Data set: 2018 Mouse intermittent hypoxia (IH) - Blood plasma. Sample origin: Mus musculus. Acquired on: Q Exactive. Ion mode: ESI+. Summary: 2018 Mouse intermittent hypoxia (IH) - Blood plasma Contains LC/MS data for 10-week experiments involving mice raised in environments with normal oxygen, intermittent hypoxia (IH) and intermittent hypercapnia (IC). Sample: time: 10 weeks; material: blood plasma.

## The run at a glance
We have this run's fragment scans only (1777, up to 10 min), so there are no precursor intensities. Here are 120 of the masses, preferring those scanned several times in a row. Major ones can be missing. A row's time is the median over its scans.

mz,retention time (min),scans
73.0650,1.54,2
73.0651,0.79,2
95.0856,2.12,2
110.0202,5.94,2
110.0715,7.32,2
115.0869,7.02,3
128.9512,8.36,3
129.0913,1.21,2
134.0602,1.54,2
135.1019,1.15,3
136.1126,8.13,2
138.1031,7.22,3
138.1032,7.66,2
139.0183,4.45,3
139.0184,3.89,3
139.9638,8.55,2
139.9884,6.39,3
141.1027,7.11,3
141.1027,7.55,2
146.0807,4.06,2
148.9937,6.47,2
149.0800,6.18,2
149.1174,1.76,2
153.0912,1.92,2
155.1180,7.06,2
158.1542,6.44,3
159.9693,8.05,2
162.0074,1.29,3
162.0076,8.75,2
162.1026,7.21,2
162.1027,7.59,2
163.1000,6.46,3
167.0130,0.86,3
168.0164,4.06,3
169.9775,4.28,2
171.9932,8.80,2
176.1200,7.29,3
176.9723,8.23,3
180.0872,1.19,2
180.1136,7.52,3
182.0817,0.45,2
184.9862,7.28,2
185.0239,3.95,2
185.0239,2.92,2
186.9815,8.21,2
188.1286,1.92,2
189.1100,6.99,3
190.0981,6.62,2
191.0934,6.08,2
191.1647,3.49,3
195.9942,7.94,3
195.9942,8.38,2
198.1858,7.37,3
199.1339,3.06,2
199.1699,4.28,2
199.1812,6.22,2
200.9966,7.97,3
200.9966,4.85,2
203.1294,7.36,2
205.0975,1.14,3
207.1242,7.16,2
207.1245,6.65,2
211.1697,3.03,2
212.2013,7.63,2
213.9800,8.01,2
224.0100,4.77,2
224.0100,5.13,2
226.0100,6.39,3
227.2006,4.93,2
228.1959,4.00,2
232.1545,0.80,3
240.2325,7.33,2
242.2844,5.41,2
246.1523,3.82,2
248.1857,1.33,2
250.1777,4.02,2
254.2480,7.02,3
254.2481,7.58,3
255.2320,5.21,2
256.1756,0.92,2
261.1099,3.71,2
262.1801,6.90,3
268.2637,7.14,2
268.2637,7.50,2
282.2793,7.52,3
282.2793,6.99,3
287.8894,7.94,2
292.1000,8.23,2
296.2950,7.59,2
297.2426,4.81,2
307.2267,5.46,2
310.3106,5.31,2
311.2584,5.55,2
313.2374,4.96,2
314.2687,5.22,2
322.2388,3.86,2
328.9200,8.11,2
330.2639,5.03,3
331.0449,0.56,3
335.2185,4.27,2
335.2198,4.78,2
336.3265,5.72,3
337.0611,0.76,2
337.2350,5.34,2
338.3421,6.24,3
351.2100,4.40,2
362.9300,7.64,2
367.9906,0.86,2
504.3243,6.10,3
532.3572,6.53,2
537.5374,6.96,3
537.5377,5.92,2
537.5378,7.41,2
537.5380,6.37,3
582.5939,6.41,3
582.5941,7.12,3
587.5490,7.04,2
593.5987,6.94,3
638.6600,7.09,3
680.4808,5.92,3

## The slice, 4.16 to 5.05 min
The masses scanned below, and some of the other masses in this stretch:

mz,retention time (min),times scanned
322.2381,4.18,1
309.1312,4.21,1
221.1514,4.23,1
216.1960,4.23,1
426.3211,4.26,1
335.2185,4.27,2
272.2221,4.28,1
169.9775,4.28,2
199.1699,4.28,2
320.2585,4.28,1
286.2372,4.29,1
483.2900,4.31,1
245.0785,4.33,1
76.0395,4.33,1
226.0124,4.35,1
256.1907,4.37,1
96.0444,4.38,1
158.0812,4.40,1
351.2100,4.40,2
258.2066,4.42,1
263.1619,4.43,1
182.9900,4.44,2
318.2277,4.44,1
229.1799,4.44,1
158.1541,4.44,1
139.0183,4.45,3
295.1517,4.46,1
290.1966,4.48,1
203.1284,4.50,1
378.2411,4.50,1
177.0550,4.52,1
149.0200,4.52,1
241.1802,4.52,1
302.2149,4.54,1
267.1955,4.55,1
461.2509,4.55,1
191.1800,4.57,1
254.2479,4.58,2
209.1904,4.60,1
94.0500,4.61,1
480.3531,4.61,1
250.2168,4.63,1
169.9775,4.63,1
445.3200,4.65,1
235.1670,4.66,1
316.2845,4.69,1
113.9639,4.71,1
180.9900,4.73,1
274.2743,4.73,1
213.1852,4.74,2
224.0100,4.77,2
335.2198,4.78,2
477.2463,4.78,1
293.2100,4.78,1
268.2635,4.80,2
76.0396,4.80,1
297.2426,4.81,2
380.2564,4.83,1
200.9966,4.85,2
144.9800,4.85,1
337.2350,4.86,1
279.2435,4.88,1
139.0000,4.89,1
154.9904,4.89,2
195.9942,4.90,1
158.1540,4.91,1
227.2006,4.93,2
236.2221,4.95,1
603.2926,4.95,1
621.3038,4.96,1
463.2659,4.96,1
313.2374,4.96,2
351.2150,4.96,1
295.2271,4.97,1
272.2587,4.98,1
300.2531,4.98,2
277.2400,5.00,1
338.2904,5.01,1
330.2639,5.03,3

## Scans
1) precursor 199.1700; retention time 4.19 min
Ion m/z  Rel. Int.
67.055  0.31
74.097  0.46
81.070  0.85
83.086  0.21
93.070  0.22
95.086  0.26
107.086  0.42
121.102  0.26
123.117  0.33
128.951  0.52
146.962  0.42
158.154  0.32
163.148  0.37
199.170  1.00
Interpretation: Ion formula C12H23O2+; adduct and structure open. Confidence 0.91.
Assigned peaks:
199.170 = C12H23O2+ (precursor)
163.148 = C12H19+
123.117 = C9H15+
121.102 = C9H13+
107.086 = C8H11+
95.086 = C7H11+
93.070 = C7H9+
83.086 = C6H11+
81.070 = C6H9+
67.055 = C5H7+

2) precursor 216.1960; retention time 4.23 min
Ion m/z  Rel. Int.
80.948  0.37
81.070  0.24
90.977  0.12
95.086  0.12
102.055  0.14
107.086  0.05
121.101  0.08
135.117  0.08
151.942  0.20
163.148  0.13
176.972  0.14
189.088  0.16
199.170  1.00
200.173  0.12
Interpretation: Ion C12H26NO2+, likely [M+NH4]+ of C12H22O2; structure open. Confidence 0.97.
Assigned peaks:
199.170 = C12H23O2+
163.148 = C12H19+
135.117 = C10H15+
121.101 = C9H13+
107.086 = C8H11+
95.086 = C7H11+
81.070 = C6H9+

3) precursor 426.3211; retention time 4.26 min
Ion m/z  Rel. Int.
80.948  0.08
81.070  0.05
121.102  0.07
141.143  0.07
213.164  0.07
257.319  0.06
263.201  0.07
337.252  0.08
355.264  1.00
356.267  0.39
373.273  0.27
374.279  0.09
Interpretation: cholic acid, CC(CCC(=O)O)C1CCC2C3C(O)CC4CC(O)CCC4(C)C3CC(O)C12C or a close isomer (C24H40O5, [M+NH4]+). Confidence 0.94.
Assigned peaks:
373.273 = C24H37O3+
355.264 = C24H35O2+
337.252 = C24H33O+
263.201 = C17H27O2+
213.164 = C16H21+
121.102 = C9H13+
81.070 = C6H9+
Candidates for C24H40O5 [M+NH4]+, with the chance of each:
cholic acid, CC(CCC(=O)O)C1CCC2C3C(O)CC4CC(O)CCC4(C)C3CC(O)C12C, p=43%
Muricholic acid, CC(CCC(=O)O)C1CCC2C3C(O)C(O)C4CC(O)CCC4(C)C3CCC12C, p=10%
CC(CCC(=O)O)C1C(O)CC2C3C(O)CC4CCCCC4(C)C3CC(O)C21C, p=7%
CC(CCC(=O)O)C1CC(O)C2C3CCC4CC(O)CCC4(C)C3C(O)CC12C, p=5%
1,3,12-Trihydroxycholan-24-oic acid, CC(CCC(=O)O)C1CCC2C3CCC4CC(O)CC(O)C4(C)C3CC(O)C12C, p=4%
none of these, p=31%

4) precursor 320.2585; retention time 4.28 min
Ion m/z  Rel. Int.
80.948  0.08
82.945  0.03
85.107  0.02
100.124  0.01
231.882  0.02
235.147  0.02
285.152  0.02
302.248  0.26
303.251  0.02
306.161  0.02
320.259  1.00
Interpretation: Ion C20H34NO2+, likely [M+H]+ of C20H33NO2; structure open. Confidence 0.80.
Assigned peaks:
320.259 = C20H34NO2+ (precursor)
302.248 = C20H32NO+

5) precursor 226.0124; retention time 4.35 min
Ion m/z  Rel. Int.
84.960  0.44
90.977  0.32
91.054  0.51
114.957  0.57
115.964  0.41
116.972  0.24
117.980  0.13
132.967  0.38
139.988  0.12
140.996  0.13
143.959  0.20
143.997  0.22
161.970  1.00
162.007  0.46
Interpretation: Reads as inorganic or metal-containing ion. Confidence 0.80.

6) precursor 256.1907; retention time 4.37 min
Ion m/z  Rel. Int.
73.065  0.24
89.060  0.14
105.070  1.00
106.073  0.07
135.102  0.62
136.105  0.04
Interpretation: Ion formula C14H26NO3+; adduct and structure open. Confidence 1.00.
Assigned peaks:
135.102 = C6H15O3+
105.070 = C8H9+
73.065 = C4H9O+

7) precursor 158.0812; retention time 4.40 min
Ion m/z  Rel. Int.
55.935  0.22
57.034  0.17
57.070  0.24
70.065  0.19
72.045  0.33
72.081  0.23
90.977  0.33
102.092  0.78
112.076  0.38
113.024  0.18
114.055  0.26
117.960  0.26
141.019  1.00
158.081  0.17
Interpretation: Ion C7H12NO3+, likely [M+H]+ of C7H11NO3; structure open. Confidence 0.81.
Assigned peaks:
158.081 = C7H12NO3+ (precursor)
114.055 = C5H8NO2+
113.024 = C5H5O3+
112.076 = C6H10NO+
102.092 = C5H12NO+
72.081 = C4H10N+
72.045 = C3H6NO+
70.065 = C4H8N+
57.070 = C4H9+
57.034 = C3H5O+

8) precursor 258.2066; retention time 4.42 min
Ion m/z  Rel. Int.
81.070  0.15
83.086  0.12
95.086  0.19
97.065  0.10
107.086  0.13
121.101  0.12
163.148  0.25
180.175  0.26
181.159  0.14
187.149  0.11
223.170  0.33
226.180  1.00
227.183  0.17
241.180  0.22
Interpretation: Ion formula C14H28NO3+; adduct and structure open. Confidence 1.00.
Assigned peaks:
241.180 = C14H25O3+
226.180 = C13H24NO2+
223.170 = C14H23O2+
187.149 = C14H19+
181.159 = C12H21O+
180.175 = C12H22N+
163.148 = C12H19+
121.101 = C9H13+
107.086 = C8H11+
97.065 = C6H9O+
95.086 = C7H11+
83.086 = C6H11+
81.070 = C6H9+

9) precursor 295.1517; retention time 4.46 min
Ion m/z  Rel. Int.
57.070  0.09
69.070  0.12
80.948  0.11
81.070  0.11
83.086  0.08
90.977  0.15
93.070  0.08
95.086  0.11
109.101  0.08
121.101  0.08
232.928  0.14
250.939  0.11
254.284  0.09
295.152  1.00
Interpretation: Best ion formula, uncertain: C14H24NaO5+. Another ion of the same compound would help confirm this. Confidence 0.87.
Assigned peaks:
295.152 = C14H24NaO5+ (precursor)
121.101 = C9H13+
109.101 = C8H13+
95.086 = C7H11+
93.070 = C7H9+
83.086 = C6H11+
81.070 = C6H9+
69.070 = C5H9+
57.070 = C4H9+

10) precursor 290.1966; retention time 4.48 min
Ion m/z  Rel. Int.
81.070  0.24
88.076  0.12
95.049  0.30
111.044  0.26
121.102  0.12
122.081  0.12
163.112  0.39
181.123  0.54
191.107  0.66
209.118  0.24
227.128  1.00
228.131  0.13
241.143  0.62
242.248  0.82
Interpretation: Ion C14H28NO5+, likely [M+NH4]+ of C14H24O5; structure open. Confidence 0.92.
Assigned peaks:
241.143 = C13H21O4+
227.128 = C12H19O4+
209.118 = C12H17O3+
191.107 = C12H15O2+
181.123 = C11H17O2+
163.112 = C11H15O+
121.102 = C9H13+
111.044 = C6H7O2+
95.049 = C6H7O+
81.070 = C6H9+

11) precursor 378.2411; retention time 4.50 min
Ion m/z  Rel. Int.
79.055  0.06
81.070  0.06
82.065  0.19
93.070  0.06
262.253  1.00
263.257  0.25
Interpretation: Ion formula C18H37NO5P+; adduct and structure open. Much of the strong signal is not assigned to this ion.

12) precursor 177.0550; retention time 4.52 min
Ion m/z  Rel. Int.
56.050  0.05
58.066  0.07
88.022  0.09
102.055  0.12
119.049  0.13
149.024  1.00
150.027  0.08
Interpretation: Likely Monoethyl phthalate, CCOC(=O)c1ccccc1C(=O)O (C10H10O4, [M+H-H2O]+). Confidence 0.74.
Assigned peaks:
149.024 = C8H5O3+
119.049 = C8H7O+
Candidates for C10H10O4 [M+H-H2O]+, with the chance of each:
Monoethyl phthalate, CCOC(=O)c1ccccc1C(=O)O, p=74%
none of these, p=26%

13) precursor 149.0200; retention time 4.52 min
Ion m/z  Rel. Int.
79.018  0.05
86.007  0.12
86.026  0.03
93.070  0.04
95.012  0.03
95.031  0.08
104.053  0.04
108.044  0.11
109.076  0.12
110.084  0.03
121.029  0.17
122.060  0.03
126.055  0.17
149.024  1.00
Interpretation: By mass alone: 79.018 C5H3O+.

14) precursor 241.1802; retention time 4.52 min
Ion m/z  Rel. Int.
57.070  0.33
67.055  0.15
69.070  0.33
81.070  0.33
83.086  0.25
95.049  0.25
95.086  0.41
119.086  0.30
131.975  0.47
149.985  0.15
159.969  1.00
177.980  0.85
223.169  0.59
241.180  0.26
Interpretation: Ion formula C14H25O3+; adduct and structure open. Confidence 1.00.
Assigned peaks:
241.180 = C14H25O3+ (precursor)
223.169 = C14H23O2+
119.086 = C9H11+
95.086 = C7H11+
95.049 = C6H7O+
83.086 = C6H11+
81.070 = C6H9+
69.070 = C5H9+
67.055 = C5H7+
57.070 = C4H9+

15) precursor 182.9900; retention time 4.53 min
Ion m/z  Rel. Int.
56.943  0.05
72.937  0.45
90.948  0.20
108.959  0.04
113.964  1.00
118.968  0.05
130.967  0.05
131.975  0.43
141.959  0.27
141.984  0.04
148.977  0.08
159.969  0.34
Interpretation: Reads as inorganic or metal-containing ion. Confidence 0.80.

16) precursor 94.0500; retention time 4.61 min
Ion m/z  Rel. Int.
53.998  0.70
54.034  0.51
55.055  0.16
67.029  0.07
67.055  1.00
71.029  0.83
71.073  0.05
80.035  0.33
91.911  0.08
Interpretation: No annotation.

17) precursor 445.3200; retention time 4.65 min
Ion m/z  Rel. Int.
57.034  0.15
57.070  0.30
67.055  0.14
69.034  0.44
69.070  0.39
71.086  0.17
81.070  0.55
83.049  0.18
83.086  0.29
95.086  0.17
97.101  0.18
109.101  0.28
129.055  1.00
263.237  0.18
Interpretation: By mass alone: 129.055 C6H9O3+, 109.101 C8H13+, 97.101 C7H13+, 95.086 C7H11+, 83.086 C6H11+, 83.049 C5H7O+, 81.070 C6H9+, 71.086 C5H11+, 69.070 C5H9+, 69.034 C4H5O+, 67.055 C5H7+, 57.070 C4H9+, 57.034 C3H5O+.

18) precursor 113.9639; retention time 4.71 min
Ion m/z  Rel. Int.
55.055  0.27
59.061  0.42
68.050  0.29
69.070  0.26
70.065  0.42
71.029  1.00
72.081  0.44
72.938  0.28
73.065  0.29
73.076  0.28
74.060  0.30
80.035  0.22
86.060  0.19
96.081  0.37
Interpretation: No annotation.

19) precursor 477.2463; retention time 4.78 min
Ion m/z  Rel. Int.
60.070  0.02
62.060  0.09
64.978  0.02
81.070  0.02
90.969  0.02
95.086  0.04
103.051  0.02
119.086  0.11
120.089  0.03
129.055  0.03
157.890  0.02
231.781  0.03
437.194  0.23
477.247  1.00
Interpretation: By mass alone: 129.055 C6H9O3+, 119.086 C9H11+, 95.086 C7H11+, 81.070 C6H9+, 62.060 C2H8NO+.

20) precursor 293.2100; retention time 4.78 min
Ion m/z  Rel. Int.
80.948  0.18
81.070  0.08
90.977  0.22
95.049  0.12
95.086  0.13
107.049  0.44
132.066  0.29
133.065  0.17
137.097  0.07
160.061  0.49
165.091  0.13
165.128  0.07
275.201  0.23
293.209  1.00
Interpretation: Best ion formula, uncertain: C16H30NaO3+. Another ion of the same compound would help confirm this.

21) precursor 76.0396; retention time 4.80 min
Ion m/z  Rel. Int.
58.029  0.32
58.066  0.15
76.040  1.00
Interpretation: Likely Glycine, NCC(=O)O (C2H5NO2, [M+H]+). Confidence 0.84. Class: Carboxylic acids and derivatives. A better scan would help confirm this.
Assigned peaks:
76.040 = C2H6NO2+ (precursor)
58.029 = C2H4NO+
Candidates for C2H5NO2 [M+H]+, with the chance of each:
Glycine, NCC(=O)O, p=84%
none of these, p=16%

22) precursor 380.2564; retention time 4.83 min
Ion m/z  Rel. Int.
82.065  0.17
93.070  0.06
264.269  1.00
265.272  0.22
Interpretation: Likely the lipid SPBP 18:1;O2 (C18H38NO5P, [M+H]+). Much of the strong signal is not assigned to this ion.

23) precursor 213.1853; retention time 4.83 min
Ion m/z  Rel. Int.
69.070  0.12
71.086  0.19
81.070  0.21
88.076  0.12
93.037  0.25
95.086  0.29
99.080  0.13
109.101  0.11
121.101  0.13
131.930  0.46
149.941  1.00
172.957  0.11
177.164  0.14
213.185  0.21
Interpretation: Ion C13H25O2+, likely [M+H]+ of C13H24O2; structure open. Much of the strong signal is not assigned to this ion.

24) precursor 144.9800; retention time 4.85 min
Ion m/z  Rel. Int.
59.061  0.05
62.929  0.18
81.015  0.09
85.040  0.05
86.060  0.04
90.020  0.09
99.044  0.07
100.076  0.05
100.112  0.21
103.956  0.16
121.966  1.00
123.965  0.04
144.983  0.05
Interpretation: No annotation.

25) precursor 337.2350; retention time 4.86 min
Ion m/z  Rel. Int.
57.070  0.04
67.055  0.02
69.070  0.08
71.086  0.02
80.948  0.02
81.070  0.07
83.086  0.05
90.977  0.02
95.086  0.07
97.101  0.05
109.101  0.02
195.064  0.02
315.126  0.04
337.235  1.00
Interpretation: Best ion formula, uncertain: C18H34NaO4+. Another ion of the same compound would help confirm this. Confidence 0.58.
Assigned peaks:
337.235 = C18H34NaO4+ (precursor)
195.064 = C8H12NaO4+
109.101 = C8H13+
97.101 = C7H13+
95.086 = C7H11+
83.086 = C6H11+
81.070 = C6H9+
71.086 = C5H11+
69.070 = C5H9+
67.055 = C5H7+
57.070 = C4H9+

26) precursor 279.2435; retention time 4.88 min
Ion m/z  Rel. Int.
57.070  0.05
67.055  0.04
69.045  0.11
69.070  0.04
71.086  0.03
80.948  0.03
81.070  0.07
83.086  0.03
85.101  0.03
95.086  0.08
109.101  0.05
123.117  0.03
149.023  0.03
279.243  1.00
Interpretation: Candidate ion formulas, none certain: C17H31N2O+ 0.44. By mass alone: 123.117 C9H15+, 109.101 C8H13+, 95.086 C7H11+, 85.101 C6H13+, 83.086 C6H11+, 81.070 C6H9+, 71.086 C5H11+, 69.070 C5H9+, 69.045 C3H5N2+, 67.055 C5H7+, 57.070 C4H9+.

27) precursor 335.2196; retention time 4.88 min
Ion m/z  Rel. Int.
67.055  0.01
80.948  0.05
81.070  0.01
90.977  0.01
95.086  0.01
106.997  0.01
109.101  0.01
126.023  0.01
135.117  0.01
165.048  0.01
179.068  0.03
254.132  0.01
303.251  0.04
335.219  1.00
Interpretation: Best ion formula, uncertain: C18H32NaO4+. A better scan would help confirm this.

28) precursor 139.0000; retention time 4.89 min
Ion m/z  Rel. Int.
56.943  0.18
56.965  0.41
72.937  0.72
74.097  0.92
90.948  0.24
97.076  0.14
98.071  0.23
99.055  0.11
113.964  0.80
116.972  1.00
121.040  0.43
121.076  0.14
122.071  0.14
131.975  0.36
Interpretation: Reads as inorganic or metal-containing ion. Confidence 0.80.

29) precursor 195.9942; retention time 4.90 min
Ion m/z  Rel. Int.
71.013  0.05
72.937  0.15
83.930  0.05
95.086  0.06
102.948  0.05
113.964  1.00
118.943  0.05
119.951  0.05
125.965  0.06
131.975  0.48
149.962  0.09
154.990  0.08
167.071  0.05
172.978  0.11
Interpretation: Reads as inorganic or metal-containing ion. Confidence 0.80.

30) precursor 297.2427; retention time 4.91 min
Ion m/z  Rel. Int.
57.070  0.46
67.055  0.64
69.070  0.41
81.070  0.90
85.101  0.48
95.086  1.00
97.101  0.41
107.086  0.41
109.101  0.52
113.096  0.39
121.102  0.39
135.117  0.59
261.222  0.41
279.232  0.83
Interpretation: A weak lead: FA 18:1;O2, C18H34O4, [M+H-H2O]+. Confidence 0.54.
Assigned peaks:
279.232 = C18H31O2+
261.222 = C18H29O+
135.117 = C10H15+
121.102 = C9H13+
113.096 = C7H13O+
109.101 = C8H13+
107.086 = C8H11+
97.101 = C7H13+
95.086 = C7H11+
85.101 = C6H13+
81.070 = C6H9+
69.070 = C5H9+
67.055 = C5H7+
57.070 = C4H9+

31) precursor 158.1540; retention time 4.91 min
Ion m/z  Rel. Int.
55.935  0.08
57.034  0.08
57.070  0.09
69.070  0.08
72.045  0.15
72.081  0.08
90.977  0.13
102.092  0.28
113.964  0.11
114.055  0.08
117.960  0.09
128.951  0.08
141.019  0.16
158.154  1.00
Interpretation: Ion C9H20NO+, likely [M+H]+ of C9H19NO; structure open.

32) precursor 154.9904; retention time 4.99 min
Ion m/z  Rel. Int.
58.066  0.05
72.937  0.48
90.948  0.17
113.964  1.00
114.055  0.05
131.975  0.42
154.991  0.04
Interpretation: Reads as inorganic or metal-containing ion. Confidence 0.80.

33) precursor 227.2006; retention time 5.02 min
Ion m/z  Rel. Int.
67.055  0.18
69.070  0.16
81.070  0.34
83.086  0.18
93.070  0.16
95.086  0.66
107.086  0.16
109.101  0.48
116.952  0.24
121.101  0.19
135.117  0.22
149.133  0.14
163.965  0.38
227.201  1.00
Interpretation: Ion C14H27O2+, likely [M+H]+ of C14H26O2; structure open. Confidence 0.86.
Assigned peaks:
227.201 = C14H27O2+ (precursor)
149.133 = C11H17+
121.101 = C9H13+
109.101 = C8H13+
107.086 = C8H11+
95.086 = C7H11+
93.070 = C7H9+
83.086 = C6H11+
81.070 = C6H9+
69.070 = C5H9+
67.055 = C5H7+
Candidates for C14H26O2 [M+H]+, with the chance of each:
oxacyclopentadecan-8-one, O=C1CCCCCCCOCCCCCC1, p=6%
14-hydroxytetradec-9-en-2-one, CC(=O)CCCCCCC=CCCCCO, p=5%
tetradeca-5,9-diene-1,14-diol, OCCCCC=CCCC=CCCCCO, p=4%
none of these, p=85%

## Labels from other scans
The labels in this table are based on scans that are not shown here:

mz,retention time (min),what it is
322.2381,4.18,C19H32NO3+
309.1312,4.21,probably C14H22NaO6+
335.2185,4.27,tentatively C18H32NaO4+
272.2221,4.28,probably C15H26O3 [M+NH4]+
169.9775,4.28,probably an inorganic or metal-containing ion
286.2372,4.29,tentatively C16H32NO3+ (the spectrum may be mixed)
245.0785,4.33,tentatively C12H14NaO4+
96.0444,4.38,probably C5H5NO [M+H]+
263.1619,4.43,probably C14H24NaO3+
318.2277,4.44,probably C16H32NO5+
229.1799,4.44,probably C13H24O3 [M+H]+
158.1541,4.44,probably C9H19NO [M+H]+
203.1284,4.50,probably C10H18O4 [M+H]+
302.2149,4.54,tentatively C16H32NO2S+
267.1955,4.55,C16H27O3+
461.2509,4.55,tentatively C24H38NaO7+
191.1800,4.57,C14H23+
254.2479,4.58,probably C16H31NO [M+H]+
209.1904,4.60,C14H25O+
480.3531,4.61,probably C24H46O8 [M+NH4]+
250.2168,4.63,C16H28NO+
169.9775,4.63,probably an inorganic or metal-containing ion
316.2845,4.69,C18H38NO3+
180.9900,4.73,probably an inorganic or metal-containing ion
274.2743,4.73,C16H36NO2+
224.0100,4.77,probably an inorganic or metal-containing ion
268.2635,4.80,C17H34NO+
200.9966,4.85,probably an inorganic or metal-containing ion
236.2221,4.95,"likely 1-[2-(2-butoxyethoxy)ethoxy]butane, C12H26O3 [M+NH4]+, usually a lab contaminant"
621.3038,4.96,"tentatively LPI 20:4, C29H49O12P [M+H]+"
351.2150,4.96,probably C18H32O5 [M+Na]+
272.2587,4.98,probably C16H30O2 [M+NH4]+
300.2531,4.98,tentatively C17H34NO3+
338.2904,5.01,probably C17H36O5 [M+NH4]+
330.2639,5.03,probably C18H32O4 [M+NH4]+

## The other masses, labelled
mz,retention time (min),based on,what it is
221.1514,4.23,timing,probably [M+Na]+ of the molecule that gives 216.1960 (C12H22O2)
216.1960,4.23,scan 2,probably C12H22O2 [M+NH4]+
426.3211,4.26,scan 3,"cholic acid or an isomer, C24H40O5 [M+NH4]+"
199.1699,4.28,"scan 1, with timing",probably [M+H]+ of the molecule that gives 216.1960 (C12H22O2)
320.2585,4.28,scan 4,probably C20H33NO2 [M+H]+
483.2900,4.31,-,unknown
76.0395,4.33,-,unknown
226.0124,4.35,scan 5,probably an inorganic or metal-containing ion
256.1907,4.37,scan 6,C14H26NO3+
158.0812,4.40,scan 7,probably C7H11NO3 [M+H]+
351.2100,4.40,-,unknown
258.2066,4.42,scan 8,C14H28NO3+
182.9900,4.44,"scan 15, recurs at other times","probably an inorganic or metal-containing ion (perhaps background, or a peak's tail)"
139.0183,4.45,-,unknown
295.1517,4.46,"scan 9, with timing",probably [M+Na]+ of the molecule that gives 290.1966 (C14H24O5)
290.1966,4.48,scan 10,probably C14H24O5 [M+NH4]+
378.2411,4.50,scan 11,probably C18H37NO5P+ (the spectrum may be mixed)
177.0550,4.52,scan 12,"likely Monoethyl phthalate, C10H10O4 [M+H-H2O]+, usually a lab contaminant"
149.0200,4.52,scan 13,unknown
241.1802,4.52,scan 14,C14H25O3+
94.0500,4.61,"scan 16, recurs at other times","unknown (perhaps background, or a peak's tail)"
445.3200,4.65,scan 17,unknown
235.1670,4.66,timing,probably [M+Na]+ of the molecule that gives 213.1852 (C13H24O2)
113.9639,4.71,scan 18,unknown
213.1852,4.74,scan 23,probably C13H24O2 [M+H]+ (the spectrum may be mixed)
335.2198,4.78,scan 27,tentatively C18H32NaO4+
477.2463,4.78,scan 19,unknown
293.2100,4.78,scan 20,tentatively C16H30NaO3+
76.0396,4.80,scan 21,"likely Glycine, C2H5NO2 [M+H]+"
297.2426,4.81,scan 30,"tentatively FA 18:1;O2, C18H34O4 [M+H-H2O]+"
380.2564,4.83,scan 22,"likely SPBP 18:1;O2, C18H38NO5P [M+H]+ (the spectrum may be mixed)"
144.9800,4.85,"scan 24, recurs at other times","unknown (perhaps background, or a peak's tail)"
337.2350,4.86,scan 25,tentatively C18H34NaO4+
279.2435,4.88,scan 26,unknown
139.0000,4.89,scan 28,probably an inorganic or metal-containing ion
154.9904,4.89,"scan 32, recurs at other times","probably an inorganic or metal-containing ion (perhaps background, or a peak's tail)"
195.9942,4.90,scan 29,probably an inorganic or metal-containing ion
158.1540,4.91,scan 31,probably C9H19NO [M+H]+
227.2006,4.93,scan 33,probably C14H26O2 [M+H]+
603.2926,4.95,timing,probably [M+H-H2O]+ of the molecule that gives 621.3038 (tentatively LPI 20:4)
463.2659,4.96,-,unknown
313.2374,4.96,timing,probably [M+H]+ of the molecule that gives 330.2639 (C18H32O4)
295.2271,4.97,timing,probably [M+H-H2O]+ of the molecule that gives 330.2639 (C18H32O4)
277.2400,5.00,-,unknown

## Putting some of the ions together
- At 4.23 min, 3 masses probably come from one molecule, C12H22O2: 216.1960 [M+NH4]+, 199.1699 [M+H]+ and 221.1514 [M+Na]+.
- At 4.48 min, 2 masses probably come from one molecule, C14H24O5: 290.1966 [M+NH4]+ and 295.1517 [M+Na]+.
- At 4.74 min, 2 masses probably come from one molecule, C13H24O2: 213.1852 [M+H]+ and 235.1670 [M+Na]+.
- At 4.96 min, 2 masses probably come from one molecule, tentatively LPI 20:4 (C29H49O12P): 621.3038 [M+H]+ and 603.2926 [M+H-H2O]+.
- At 5.03 min, 3 masses probably come from one molecule, C18H32O4: 330.2639 [M+NH4]+, 313.2374 [M+H]+ and 295.2271 [M+H-H2O]+.